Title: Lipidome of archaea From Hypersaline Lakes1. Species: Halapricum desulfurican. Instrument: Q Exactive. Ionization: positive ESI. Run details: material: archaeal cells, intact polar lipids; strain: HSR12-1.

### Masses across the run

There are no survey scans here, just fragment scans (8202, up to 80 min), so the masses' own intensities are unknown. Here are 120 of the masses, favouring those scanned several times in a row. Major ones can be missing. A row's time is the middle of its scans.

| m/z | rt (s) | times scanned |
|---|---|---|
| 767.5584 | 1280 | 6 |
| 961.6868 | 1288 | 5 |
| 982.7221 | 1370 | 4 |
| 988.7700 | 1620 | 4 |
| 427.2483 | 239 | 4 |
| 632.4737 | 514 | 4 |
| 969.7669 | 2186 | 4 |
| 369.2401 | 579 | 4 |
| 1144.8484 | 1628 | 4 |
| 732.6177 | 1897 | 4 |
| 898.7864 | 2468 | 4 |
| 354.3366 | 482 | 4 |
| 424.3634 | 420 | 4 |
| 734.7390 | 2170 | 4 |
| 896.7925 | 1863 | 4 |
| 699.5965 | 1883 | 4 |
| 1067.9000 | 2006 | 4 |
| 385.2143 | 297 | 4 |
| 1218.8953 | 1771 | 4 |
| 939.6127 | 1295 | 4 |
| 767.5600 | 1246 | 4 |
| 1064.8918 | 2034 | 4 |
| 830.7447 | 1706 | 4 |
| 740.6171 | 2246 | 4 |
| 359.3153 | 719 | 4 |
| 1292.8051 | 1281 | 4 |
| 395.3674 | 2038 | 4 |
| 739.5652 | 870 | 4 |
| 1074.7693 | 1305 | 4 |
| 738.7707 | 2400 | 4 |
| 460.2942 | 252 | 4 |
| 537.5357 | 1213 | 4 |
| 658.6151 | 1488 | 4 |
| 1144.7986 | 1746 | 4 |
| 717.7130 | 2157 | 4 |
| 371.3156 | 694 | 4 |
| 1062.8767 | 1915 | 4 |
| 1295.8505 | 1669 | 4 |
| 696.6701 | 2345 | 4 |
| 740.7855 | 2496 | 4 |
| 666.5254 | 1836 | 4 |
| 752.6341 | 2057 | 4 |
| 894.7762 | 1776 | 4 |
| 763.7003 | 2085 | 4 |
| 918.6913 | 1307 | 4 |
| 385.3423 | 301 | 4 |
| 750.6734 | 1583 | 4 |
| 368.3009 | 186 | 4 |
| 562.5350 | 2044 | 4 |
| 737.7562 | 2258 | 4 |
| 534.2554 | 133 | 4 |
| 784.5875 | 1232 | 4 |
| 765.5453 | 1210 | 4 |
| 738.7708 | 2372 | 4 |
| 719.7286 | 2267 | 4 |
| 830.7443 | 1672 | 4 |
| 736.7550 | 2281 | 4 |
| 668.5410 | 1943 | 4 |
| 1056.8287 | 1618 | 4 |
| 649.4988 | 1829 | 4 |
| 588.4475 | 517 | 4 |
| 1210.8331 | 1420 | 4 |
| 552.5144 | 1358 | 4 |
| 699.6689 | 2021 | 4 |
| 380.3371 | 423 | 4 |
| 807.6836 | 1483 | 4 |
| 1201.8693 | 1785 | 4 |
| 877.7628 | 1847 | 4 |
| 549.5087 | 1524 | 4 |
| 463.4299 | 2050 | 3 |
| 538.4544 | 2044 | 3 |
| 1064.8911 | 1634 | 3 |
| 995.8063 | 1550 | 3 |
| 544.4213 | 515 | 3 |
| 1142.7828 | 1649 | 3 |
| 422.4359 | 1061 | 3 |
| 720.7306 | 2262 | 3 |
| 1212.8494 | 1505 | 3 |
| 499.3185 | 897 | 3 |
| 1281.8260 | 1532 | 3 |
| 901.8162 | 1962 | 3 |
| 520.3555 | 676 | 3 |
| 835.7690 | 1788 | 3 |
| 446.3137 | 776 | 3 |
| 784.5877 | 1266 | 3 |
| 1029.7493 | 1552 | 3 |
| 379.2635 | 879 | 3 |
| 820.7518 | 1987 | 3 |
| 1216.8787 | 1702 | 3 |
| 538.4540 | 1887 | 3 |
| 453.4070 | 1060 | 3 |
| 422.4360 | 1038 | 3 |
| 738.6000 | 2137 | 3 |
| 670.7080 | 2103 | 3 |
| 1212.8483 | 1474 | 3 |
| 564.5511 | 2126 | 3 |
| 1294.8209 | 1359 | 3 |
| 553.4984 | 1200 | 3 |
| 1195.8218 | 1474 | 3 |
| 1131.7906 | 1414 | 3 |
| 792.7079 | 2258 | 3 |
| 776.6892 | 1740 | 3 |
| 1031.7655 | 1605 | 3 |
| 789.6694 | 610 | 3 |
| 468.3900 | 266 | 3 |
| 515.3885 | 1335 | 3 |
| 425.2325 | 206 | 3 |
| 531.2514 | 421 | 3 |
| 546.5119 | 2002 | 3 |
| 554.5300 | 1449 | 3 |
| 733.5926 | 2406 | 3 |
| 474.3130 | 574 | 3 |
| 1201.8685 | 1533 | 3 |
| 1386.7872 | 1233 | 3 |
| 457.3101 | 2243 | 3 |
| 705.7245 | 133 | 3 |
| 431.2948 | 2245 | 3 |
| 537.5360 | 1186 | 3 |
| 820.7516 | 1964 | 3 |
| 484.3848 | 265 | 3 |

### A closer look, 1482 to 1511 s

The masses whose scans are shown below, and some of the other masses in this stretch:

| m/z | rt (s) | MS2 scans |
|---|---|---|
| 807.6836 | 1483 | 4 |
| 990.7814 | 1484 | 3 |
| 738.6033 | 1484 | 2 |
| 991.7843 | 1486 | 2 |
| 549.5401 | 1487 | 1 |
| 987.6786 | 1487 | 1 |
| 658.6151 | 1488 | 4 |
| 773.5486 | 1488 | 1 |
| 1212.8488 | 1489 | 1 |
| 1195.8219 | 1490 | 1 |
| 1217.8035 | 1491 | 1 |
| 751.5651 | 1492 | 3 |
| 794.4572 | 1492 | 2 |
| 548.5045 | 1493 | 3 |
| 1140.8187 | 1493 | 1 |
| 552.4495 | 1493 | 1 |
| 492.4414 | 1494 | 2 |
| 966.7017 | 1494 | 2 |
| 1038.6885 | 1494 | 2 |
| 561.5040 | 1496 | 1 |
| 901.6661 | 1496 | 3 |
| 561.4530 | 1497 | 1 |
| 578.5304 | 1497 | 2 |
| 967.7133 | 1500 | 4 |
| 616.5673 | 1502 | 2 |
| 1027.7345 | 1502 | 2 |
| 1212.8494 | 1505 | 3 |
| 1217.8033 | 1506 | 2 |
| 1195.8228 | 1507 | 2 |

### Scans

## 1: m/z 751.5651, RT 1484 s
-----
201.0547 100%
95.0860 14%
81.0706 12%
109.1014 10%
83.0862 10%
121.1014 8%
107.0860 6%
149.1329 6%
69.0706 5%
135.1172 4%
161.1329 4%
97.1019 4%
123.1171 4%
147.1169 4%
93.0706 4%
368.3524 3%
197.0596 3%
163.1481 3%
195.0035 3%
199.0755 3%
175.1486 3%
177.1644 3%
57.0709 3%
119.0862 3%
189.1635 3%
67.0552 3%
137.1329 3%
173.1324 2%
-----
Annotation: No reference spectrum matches. No formula scored well. Fragments with one fitting formula: 149.1329 C11H17+, 121.1014 C9H13+, 109.1014 C8H13+, 107.0860 C8H11+, 95.0860 C7H11+, 83.0862 C6H11+, 81.0706 C6H9+.

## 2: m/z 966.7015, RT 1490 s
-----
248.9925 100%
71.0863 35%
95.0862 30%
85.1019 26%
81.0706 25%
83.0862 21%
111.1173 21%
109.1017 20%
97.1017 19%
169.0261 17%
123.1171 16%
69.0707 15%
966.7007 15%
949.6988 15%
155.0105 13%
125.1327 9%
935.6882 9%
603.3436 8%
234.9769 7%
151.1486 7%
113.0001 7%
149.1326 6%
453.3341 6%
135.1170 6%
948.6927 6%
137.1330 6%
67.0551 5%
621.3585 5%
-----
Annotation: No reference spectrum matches. No formula scored well. Fragments with one fitting formula: 151.1486 C11H19+, 137.1330 C10H17+, 135.1170 C10H15+, 125.1327 C9H17+, 123.1171 C9H15+, 111.1173 C8H15+, 109.1017 C8H13+, 97.1017 C7H13+, 95.0862 C7H11+, 85.1019 C6H13+, 83.0862 C6H11+, 81.0706 C6H9+, 71.0863 C5H11+.

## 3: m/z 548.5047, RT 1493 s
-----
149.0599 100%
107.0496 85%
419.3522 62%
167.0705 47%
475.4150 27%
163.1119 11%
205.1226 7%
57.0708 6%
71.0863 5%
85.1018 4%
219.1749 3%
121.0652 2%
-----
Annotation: Likely Irganox 1076, CCCCCCCCCCCCCCCCCCOC(=O)CCc1cc(C(C)(C)C)c(O)c(C(C)(C)C)c1 or a close isomer (C35H62O3, [M+NH4]+). Likely class: Fatty Acyls.
Peak assignments:
205.1226: C13H17O2+
167.0705: C9H11O3+
163.1119: C11H15O+
149.0599: C9H9O2+
107.0496: C7H7O+
85.1018: C6H13+
71.0863: C5H11+
57.0708: C4H9+

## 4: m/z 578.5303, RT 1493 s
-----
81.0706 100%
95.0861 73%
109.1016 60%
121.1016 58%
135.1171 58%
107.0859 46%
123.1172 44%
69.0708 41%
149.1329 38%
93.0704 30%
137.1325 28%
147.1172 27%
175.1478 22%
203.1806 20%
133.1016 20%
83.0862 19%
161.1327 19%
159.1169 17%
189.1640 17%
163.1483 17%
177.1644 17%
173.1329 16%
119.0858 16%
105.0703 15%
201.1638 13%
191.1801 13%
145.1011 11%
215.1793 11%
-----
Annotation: Tentative composition C40H68NO+.
Peak assignments:
203.1806: C15H23+
201.1638: C15H21+
191.1801: C14H23+
189.1640: C14H21+
177.1644: C13H21+
173.1329: C13H17+
163.1483: C12H19+
161.1327: C12H17+
159.1169: C12H15+
149.1329: C11H17+
147.1172: C11H15+
145.1011: C11H13+
137.1325: C10H17+
135.1171: C10H15+
133.1016: C10H13+
123.1172: C9H15+
121.1016: C9H13+
119.0858: C9H11+
109.1016: C8H13+
107.0859: C8H11+
105.0703: C8H9+
95.0861: C7H11+
93.0704: C7H9+
83.0862: C6H11+
81.0706: C6H9+
69.0708: C5H9+

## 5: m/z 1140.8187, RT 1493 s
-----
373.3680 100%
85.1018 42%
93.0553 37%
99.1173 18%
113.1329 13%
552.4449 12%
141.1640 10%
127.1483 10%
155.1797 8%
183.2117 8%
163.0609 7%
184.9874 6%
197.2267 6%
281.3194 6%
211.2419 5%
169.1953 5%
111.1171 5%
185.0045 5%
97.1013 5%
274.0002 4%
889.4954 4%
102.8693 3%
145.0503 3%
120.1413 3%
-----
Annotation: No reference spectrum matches. No formula scored well. Fragments with one fitting formula: 163.0609 C6H11O5+, 155.1797 C11H23+, 141.1640 C10H21+, 127.1483 C9H19+, 113.1329 C8H17+, 111.1171 C8H15+, 99.1173 C7H15+, 93.0553 C3H9O3+, 85.1018 C6H13+.

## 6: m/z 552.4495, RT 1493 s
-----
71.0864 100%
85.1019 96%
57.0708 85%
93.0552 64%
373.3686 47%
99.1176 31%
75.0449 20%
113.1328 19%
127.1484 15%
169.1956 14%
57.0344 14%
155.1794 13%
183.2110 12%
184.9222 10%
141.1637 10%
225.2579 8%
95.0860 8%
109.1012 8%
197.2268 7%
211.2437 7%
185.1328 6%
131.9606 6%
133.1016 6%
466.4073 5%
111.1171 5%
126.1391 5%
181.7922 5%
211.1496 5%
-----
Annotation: Likely the lipid MGMG O-20:0 (C29H58O8, [M+NH4]+).
Peak assignments:
373.3686: C23H49O3+
225.2579: C16H33+
211.2437: C15H31+
211.1496: C16H19+
197.2268: C14H29+
185.1328: C14H17+
183.2110: C13H27+
169.1956: C12H25+
155.1794: C11H23+
141.1637: C10H21+
133.1016: C10H13+
127.1484: C9H19+
113.1328: C8H17+
111.1171: C8H15+
109.1012: C8H13+
99.1176: C7H15+
95.0860: C7H11+
93.0552: C3H9O3+
85.1019: C6H13+
75.0449: C3H7O2+
71.0864: C5H11+
57.0708: C4H9+
57.0344: C3H5O+

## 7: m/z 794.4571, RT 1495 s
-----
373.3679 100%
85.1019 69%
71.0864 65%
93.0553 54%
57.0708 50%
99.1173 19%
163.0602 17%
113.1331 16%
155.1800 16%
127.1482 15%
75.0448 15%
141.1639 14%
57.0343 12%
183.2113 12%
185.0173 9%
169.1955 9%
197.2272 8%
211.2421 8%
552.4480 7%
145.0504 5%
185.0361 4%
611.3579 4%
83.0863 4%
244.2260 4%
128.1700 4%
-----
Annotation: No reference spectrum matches. No formula scored well. Fragments with one fitting formula: 169.1955 C12H25+, 155.1800 C11H23+, 127.1482 C9H19+, 113.1331 C8H17+, 99.1173 C7H15+, 93.0553 C3H9O3+, 85.1019 C6H13+, 75.0448 C3H7O2+.

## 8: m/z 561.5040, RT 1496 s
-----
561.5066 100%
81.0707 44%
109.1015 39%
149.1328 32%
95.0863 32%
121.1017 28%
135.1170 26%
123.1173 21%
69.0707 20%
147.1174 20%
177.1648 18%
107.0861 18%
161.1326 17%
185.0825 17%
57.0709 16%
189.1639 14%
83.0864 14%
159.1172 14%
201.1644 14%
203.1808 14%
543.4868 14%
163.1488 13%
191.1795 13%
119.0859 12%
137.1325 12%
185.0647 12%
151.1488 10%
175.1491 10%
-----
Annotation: Tentative composition C40H65O+.
Candidates, with the chance of each:
0.07 CC(C)=CCCC(C)=CCCC(C)=CCCC(C)=CC=CC=C(C)CCC=C(C)CCC1=C(C)CCC(O)C1(C)C as [M+H]+
0.04 CC(=CCO)CCC=C(C)CCC=C(C)CCC=C(C)CCC=C(C)CCC=C(C)CCC=C(C)CCC1OC1(C)C as [M+H-H2O]+
0.89 not listed
Peak assignments:
561.5066: precursor
203.1808: C15H23+
201.1644: C15H21+
191.1795: C14H23+
189.1639: C14H21+
177.1648: C13H21+
175.1491: C13H19+
163.1488: C12H19+
161.1326: C12H17+
159.1172: C12H15+
151.1488: C11H19+
149.1328: C11H17+
147.1174: C11H15+
137.1325: C10H17+
135.1170: C10H15+
123.1173: C9H15+
121.1017: C9H13+
119.0859: C9H11+
109.1015: C8H13+
107.0861: C8H11+
95.0863: C7H11+
83.0864: C6H11+
81.0707: C6H9+
69.0707: C5H9+
57.0709: C4H9+

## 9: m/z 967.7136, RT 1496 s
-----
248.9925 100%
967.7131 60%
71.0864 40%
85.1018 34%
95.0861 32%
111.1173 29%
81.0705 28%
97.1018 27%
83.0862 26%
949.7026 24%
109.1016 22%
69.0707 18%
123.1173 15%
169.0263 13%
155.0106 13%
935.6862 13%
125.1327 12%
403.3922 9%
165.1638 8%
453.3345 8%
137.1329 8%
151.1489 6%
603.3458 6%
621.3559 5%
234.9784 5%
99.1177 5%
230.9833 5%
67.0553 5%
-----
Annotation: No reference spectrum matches. No formula scored well. Fragments with one fitting formula: 151.1489 C11H19+, 137.1329 C10H17+, 125.1327 C9H17+, 123.1173 C9H15+, 111.1173 C8H15+, 109.1016 C8H13+, 99.1177 C7H15+, 97.1018 C7H13+, 95.0861 C7H11+, 85.1018 C6H13+, 83.0862 C6H11+, 81.0705 C6H9+, 71.0864 C5H11+.

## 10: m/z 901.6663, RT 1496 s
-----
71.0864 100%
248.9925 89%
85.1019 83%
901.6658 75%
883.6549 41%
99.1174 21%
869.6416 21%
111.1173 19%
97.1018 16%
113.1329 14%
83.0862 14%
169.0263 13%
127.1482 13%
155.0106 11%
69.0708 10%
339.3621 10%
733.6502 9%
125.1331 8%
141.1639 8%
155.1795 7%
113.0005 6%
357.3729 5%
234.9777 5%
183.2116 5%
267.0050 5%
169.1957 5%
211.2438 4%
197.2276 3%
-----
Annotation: [M+H]+ of C47H98O11P2; a weak lead is PGP-Me, COP(=O)(O)OCC(O)COP(=O)(O)OCC(COCCC(C)CCCC(C)CCCC(C)CCCC(C)C)OCCC(C)CCCC(C)CCCC(C)CCCC(C)C or something close to it.
Peak assignments:
901.6658: precursor
869.6416: C46H95O10P2+
733.6502: C43H90O6P+
267.0050: C4H13O9P2+
234.9777: C3H9O8P2+
183.2116: C13H27+
169.1957: C12H25+
169.0263: C4H10O5P+
155.1795: C11H23+
155.0106: C3H8O5P+
141.1639: C10H21+
127.1482: C9H19+
125.1331: C9H17+
113.1329: C8H17+
113.0005: CH6O4P+
111.1173: C8H15+
99.1174: C7H15+
97.1018: C7H13+
85.1019: C6H13+
83.0862: C6H11+
71.0864: C5H11+
69.0708: C5H9+

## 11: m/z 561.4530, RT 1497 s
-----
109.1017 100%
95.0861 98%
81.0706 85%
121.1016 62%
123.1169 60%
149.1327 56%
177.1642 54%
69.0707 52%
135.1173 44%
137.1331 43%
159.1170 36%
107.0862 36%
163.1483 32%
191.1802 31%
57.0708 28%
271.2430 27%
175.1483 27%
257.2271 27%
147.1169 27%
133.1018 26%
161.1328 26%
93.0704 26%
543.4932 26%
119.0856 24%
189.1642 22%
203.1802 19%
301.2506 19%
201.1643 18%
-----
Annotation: C35H61O5+; most likely C35H60O5 as [M+H]+. No structure assigned. Likely class: Prenol lipids.
Peak assignments:
271.2430: C20H31+
257.2271: C19H29+
203.1802: C15H23+
201.1643: C15H21+
191.1802: C14H23+
189.1642: C14H21+
177.1642: C13H21+
175.1483: C13H19+
163.1483: C12H19+
161.1328: C12H17+
159.1170: C12H15+
149.1327: C11H17+
147.1169: C11H15+
137.1331: C10H17+
135.1173: C10H15+
133.1018: C10H13+
123.1169: C9H15+
121.1016: C9H13+
119.0856: C9H11+
109.1017: C8H13+
107.0862: C8H11+
95.0861: C7H11+
93.0704: C7H9+
81.0706: C6H9+
69.0707: C5H9+
57.0708: C4H9+

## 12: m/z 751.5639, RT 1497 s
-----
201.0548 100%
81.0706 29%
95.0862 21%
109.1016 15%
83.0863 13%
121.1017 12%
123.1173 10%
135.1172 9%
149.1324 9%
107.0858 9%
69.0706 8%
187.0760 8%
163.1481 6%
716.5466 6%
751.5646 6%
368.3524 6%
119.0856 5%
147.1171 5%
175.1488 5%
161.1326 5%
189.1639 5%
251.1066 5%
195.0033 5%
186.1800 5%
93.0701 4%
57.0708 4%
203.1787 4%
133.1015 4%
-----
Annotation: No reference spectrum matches. No formula scored well. Fragments with one fitting formula: 147.1171 C11H15+, 135.1172 C10H15+, 123.1173 C9H15+, 121.1017 C9H13+, 119.0856 C9H11+, 109.1016 C8H13+, 107.0858 C8H11+, 95.0862 C7H11+, 83.0863 C6H11+, 81.0706 C6H9+, 69.0706 C5H9+.

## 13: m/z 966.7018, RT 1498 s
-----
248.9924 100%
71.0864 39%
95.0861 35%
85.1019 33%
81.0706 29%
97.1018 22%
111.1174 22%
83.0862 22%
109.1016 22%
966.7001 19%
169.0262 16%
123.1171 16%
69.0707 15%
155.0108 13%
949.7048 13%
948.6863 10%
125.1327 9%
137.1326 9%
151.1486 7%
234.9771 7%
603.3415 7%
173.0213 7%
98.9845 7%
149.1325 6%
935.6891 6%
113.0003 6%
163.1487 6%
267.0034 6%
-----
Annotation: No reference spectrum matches. No formula scored well. Fragments with one fitting formula: 163.1487 C12H19+, 151.1486 C11H19+, 125.1327 C9H17+, 123.1171 C9H15+, 111.1174 C8H15+, 109.1016 C8H13+, 97.1018 C7H13+, 95.0861 C7H11+, 85.1019 C6H13+, 83.0862 C6H11+, 81.0706 C6H9+, 71.0864 C5H11+, 69.0707 C5H9+.

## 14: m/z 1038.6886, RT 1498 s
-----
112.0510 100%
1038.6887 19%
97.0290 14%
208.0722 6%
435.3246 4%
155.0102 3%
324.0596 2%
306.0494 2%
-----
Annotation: [M+H]+ of C52H101N3O13P2; a weak lead is CDP-2,3-bis-O-(phytanyl)-glycerol, CC(C)CCCC(C)CCCC(C)CCCC(C)CCOCC(COP(=O)(O)OP(=O)(O)OCC1OC(n2ccc(N)nc2=O)C(O)C1O)OCCC(C)CCCC(C)CCCC(C)CCCC(C)C or something close to it.
Candidates for C52H101N3O13P2 [M+H]+, with the chance of each:
0.30 CDP-2,3-bis-O-(phytanyl)-glycerol, CC(C)CCCC(C)CCCC(C)CCCC(C)CCOCC(COP(=O)(O)OP(=O)(O)OCC1OC(n2ccc(N)nc2=O)C(O)C1O)OCCC(C)CCCC(C)CCCC(C)CCCC(C)C
0.70 not listed
Peak assignments:
1038.6887: precursor
208.0722: C9H10N3O3+
112.0510: C4H6N3O+
97.0290: C5H5O2+

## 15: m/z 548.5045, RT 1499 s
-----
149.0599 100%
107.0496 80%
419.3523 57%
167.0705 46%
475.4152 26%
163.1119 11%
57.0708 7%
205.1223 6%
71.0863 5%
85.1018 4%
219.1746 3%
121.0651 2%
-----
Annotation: Likely Irganox 1076, CCCCCCCCCCCCCCCCCCOC(=O)CCc1cc(C(C)(C)C)c(O)c(C(C)(C)C)c1 or a close isomer (C35H62O3, [M+NH4]+). Likely class: Fatty Acyls.
Peak assignments:
205.1223: C13H17O2+
167.0705: C9H11O3+
163.1119: C11H15O+
149.0599: C9H9O2+
107.0496: C7H7O+
71.0863: C5H11+
57.0708: C4H9+

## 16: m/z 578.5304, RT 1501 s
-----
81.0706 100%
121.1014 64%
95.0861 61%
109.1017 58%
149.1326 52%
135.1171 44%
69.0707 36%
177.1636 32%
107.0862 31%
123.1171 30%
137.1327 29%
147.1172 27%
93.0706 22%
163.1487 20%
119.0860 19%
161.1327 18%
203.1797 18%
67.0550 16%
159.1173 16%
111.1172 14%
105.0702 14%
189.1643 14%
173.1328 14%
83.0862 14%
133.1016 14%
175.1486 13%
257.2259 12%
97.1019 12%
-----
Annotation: Tentative composition C40H68NO+.
Peak assignments:
203.1797: C15H23+
189.1643: C14H21+
175.1486: C13H19+
173.1328: C13H17+
163.1487: C12H19+
161.1327: C12H17+
159.1173: C12H15+
149.1326: C11H17+
147.1172: C11H15+
137.1327: C10H17+
135.1171: C10H15+
133.1016: C10H13+
123.1171: C9H15+
121.1014: C9H13+
119.0860: C9H11+
111.1172: C8H15+
109.1017: C8H13+
107.0862: C8H11+
105.0702: C8H9+
97.1019: C7H13+
95.0861: C7H11+
93.0706: C7H9+
83.0862: C6H11+
81.0706: C6H9+
69.0707: C5H9+
67.0550: C5H7+

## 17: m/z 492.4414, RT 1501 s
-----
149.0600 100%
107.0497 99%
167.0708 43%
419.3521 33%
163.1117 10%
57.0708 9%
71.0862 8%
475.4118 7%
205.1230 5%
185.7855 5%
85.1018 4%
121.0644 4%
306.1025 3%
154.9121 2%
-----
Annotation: [M+NH4]+ of C31H54O3; a weak lead is octadecyl 3-(3-tert-butyl-4-hydroxyphenyl)propanoate, CCCCCCCCCCCCCCCCCCOC(=O)CCc1ccc(O)c(C(C)(C)C)c1 or something close to it. Likely class: Fatty Acyls.
Candidates for C31H54O3 [M+NH4]+, with the chance of each:
0.41 octadecyl 3-(3-tert-butyl-4-hydroxyphenyl)propanoate, CCCCCCCCCCCCCCCCCCOC(=O)CCc1ccc(O)c(C(C)(C)C)c1
0.04 tetradecyl 3-(3,5-ditert-butyl-4-hydroxyphenyl)propanoate, CCCCCCCCCCCCCCOC(=O)CCc1cc(C(C)(C)C)c(O)c(C(C)(C)C)c1
0.55 not listed
Peak assignments:
205.1230: C13H17O2+
167.0708: C9H11O3+
163.1117: C11H15O+
149.0600: C9H9O2+
107.0497: C7H7O+
71.0862: C5H11+
57.0708: C4H9+

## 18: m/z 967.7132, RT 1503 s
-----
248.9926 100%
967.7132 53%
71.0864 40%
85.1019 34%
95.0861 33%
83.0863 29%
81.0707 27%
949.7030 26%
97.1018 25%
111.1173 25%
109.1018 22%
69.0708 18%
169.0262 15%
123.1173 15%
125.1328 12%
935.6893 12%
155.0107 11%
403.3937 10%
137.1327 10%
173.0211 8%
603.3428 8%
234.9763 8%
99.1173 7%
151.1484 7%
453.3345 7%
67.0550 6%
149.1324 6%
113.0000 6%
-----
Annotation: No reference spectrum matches. No formula scored well. Losses from the precursor: CH4O to 935.6893. Fragments with one fitting formula: 151.1484 C11H19+, 137.1327 C10H17+, 125.1328 C9H17+, 123.1173 C9H15+, 111.1173 C8H15+, 109.1018 C8H13+, 99.1173 C7H15+, 97.1018 C7H13+, 95.0861 C7H11+, 85.1019 C6H13+, 83.0863 C6H11+, 81.0707 C6H9+, 67.0550 C5H7+.

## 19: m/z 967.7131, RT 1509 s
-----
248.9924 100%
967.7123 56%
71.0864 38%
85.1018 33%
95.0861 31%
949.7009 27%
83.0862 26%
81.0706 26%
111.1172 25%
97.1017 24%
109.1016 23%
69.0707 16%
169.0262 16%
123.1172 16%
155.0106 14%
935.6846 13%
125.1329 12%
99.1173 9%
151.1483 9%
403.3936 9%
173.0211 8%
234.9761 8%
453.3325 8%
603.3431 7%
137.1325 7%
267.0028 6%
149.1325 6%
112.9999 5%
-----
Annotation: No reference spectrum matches. No formula scored well. Fragments with one fitting formula: 125.1329 C9H17+, 123.1172 C9H15+, 111.1172 C8H15+, 109.1016 C8H13+, 99.1173 C7H15+, 97.1017 C7H13+, 95.0861 C7H11+, 85.1018 C6H13+, 83.0862 C6H11+, 81.0706 C6H9+, 71.0864 C5H11+.

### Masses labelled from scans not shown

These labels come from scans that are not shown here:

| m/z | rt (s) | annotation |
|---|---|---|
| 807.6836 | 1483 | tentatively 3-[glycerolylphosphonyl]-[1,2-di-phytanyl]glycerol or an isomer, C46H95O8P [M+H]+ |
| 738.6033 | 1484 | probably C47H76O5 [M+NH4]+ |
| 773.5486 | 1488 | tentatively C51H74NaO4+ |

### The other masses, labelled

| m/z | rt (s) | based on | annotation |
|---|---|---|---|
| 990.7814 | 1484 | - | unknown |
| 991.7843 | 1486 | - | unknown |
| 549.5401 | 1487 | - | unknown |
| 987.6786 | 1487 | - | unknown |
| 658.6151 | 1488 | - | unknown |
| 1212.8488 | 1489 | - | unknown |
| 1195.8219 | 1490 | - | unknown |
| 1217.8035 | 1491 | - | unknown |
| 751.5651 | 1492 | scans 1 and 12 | unknown |
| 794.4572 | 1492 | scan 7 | unknown |
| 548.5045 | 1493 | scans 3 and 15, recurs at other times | likely Irganox 1076 or an isomer, C35H62O3 [M+NH4]+, usually a lab contaminant (perhaps background, or a peak's tail) |
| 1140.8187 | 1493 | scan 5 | unknown |
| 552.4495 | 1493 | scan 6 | likely MGMG O-20:0, C29H58O8 [M+NH4]+ |
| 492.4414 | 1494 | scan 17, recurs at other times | tentatively octadecyl 3-(3-tert-butyl-4-hydroxyphenyl)propanoate or an isomer, C31H54O3 [M+NH4]+, usually a lab contaminant (perhaps background, or a peak's tail) |
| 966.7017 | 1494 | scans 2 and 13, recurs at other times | unknown (perhaps background, or a peak's tail) |
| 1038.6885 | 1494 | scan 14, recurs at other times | tentatively CDP-2,3-bis-O-(phytanyl)-glycerol or an isomer, C52H101N3O13P2 [M+H]+ (perhaps background, or a peak's tail) |
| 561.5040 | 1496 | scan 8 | tentatively C40H65O+ |
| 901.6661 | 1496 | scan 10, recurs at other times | tentatively PGP-Me or an isomer, C47H98O11P2 [M+H]+ (perhaps background, or a peak's tail) |
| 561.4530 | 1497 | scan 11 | probably C35H60O5 [M+H]+ |
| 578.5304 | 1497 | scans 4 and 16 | tentatively C40H68NO+ |
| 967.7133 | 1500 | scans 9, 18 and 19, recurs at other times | unknown (perhaps background, or a peak's tail) |
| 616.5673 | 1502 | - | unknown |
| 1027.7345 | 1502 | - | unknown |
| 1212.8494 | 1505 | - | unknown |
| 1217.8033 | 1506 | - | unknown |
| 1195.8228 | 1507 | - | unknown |